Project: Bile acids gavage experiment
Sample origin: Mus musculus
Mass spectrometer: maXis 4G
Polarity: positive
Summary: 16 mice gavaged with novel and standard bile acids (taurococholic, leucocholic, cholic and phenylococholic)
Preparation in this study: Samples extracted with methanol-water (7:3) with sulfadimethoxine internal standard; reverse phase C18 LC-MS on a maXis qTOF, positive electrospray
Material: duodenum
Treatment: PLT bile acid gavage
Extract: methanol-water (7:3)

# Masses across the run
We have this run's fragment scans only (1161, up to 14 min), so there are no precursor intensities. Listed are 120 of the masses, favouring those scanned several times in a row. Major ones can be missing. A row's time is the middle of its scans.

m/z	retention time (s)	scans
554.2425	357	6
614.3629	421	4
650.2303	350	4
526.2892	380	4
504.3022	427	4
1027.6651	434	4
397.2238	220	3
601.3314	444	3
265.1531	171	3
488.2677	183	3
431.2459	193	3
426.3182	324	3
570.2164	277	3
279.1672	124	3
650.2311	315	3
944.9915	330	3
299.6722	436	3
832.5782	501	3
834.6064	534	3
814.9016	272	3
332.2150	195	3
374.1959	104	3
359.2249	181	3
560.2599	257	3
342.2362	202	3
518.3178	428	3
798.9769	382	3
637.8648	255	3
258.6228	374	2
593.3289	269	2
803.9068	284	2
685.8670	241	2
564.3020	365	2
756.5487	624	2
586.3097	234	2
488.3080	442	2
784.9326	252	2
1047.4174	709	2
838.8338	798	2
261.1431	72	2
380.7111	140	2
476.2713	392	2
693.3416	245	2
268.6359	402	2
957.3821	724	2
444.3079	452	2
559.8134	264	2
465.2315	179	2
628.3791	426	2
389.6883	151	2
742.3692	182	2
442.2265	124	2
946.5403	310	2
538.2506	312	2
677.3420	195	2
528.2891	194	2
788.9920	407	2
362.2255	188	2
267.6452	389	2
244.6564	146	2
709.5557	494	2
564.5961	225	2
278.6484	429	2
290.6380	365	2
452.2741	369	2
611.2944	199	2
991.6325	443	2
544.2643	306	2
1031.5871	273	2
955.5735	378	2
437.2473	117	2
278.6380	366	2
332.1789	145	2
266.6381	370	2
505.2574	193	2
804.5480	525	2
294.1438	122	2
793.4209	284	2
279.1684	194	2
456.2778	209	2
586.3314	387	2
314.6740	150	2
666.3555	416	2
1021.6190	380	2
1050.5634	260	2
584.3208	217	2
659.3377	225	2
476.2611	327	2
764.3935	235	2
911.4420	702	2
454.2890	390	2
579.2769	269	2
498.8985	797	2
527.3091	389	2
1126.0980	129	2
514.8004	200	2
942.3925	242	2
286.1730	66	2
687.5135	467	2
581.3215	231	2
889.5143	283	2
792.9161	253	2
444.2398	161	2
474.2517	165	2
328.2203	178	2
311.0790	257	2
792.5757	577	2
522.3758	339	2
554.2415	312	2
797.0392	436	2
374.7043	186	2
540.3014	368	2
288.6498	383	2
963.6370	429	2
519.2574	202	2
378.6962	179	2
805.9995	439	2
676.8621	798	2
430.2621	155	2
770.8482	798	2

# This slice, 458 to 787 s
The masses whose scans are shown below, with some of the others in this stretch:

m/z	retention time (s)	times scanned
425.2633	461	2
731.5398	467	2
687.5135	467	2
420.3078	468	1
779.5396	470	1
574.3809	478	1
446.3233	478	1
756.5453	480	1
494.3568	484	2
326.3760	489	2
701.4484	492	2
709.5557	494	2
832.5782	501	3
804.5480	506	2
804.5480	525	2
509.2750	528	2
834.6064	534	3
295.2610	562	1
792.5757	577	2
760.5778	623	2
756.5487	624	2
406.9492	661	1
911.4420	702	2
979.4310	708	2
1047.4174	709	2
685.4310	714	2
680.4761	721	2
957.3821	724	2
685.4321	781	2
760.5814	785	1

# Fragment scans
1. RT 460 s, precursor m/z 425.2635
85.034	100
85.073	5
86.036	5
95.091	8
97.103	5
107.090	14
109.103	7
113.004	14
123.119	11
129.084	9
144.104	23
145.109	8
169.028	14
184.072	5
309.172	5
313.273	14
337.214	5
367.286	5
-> Tentative composition C20H42O7P+. Some main peaks are unassigned, so the spectrum may be mixed.

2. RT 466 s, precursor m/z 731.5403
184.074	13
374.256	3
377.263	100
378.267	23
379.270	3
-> Tentative composition C42H76NaO8+. A better scan would help confirm this.

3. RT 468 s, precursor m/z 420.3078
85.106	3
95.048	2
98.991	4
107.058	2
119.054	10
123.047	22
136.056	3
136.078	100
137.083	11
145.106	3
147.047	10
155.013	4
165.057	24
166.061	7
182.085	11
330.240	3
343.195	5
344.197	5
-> Tentative composition C25H42NO4+. A better scan would help confirm this. Some main peaks are unassigned, so the spectrum may be mixed.

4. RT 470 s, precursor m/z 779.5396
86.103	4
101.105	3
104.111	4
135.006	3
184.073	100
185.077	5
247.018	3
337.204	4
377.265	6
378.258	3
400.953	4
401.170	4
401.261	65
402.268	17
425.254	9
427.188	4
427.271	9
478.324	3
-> Tentative composition C44H77NO8P+. The selected precursor is its M+1 isotope peak. (p = 0.74)

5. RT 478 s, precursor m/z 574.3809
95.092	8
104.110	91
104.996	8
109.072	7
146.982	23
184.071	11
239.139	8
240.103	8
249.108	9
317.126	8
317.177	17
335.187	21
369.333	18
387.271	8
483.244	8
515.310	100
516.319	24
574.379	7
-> C28H58NNaO7P+; most likely C28H58NO7P as [M+Na]+. No structure assigned. (p = 0.86). Likely class: Glycerophospholipids. A better scan would help confirm this.
Fragment ions: 146.982 C2H5NaO4P+; 515.310 C25H49NaO7P+ (C3H9N lost); 574.379 precursor

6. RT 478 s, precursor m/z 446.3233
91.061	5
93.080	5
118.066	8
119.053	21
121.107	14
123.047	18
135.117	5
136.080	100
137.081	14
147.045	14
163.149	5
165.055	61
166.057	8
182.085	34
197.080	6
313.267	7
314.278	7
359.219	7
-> Ion formula C27H44NO4+; adduct and structure open. A better scan would help confirm this. Some main peaks are unassigned, so the spectrum may be mixed.

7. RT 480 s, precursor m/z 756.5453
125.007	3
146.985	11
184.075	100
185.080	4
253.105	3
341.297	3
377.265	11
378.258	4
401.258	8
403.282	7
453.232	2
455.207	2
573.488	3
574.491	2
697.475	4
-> Tentative composition C42H79NO8P+. A better scan would help confirm this.

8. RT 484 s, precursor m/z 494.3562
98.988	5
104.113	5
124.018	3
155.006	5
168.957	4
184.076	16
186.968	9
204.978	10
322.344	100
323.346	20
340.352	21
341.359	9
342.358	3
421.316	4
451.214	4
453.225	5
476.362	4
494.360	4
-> Ion formula C25H53NO6P+; adduct and structure open. A better scan would help confirm this.

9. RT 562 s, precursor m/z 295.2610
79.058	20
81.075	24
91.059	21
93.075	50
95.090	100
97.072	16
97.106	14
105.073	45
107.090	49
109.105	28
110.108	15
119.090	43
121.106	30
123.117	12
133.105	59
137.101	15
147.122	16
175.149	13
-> Tentative composition C19H35O2+. Some main peaks are unassigned, so the spectrum may be mixed.

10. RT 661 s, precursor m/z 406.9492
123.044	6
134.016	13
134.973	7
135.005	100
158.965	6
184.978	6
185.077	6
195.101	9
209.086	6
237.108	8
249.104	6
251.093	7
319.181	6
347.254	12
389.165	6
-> Tentative composition C16H10Cl2NaO5S+. (p = 0.56).
Fragment ions: 123.044 C7H7O2+; 134.973 CH4NaO4S+; 135.005 C5H4NaO3+

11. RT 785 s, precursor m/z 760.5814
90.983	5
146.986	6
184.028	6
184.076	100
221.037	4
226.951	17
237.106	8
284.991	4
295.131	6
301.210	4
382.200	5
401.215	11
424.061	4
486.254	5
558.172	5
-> Tentatively the lipid PC 34:1 (C42H82NO8P, [M+H]+). A better scan would help confirm this. (p = 0.65).
Fragment ions: 184.076 C12H10NO+; 221.037 C11H10O3P+; 295.131 C12H24O6P+; 382.200 C16H33NO7P+

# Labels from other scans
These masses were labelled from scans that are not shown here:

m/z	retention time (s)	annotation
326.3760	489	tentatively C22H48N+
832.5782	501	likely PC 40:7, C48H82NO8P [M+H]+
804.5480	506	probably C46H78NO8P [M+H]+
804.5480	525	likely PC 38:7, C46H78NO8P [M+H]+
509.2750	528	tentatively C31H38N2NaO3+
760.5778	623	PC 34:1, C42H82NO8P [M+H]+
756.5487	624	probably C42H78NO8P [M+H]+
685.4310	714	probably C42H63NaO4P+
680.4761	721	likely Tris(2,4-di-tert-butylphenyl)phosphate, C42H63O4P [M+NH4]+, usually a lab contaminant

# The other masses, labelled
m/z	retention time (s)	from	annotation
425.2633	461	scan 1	tentatively C20H42O7P+ (the spectrum may be mixed)
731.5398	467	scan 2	tentatively C42H76NaO8+
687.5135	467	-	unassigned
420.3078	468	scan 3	tentatively C25H42NO4+ (the spectrum may be mixed)
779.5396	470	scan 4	perhaps an isotope peak of C44H77NO8P+
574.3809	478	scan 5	probably C28H58NO7P [M+Na]+
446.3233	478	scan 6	probably C27H44NO4+ (the spectrum may be mixed)
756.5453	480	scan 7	tentatively C42H79NO8P+
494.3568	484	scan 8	probably C25H53NO6P+
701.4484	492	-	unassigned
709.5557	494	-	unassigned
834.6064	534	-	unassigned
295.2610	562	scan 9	tentatively C19H35O2+ (the spectrum may be mixed)
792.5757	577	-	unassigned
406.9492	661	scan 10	tentatively C16H10Cl2NaO5S+
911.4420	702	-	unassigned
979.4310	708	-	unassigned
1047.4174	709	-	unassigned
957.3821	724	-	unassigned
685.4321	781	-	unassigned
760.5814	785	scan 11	tentatively PC 34:1, C42H82NO8P [M+H]+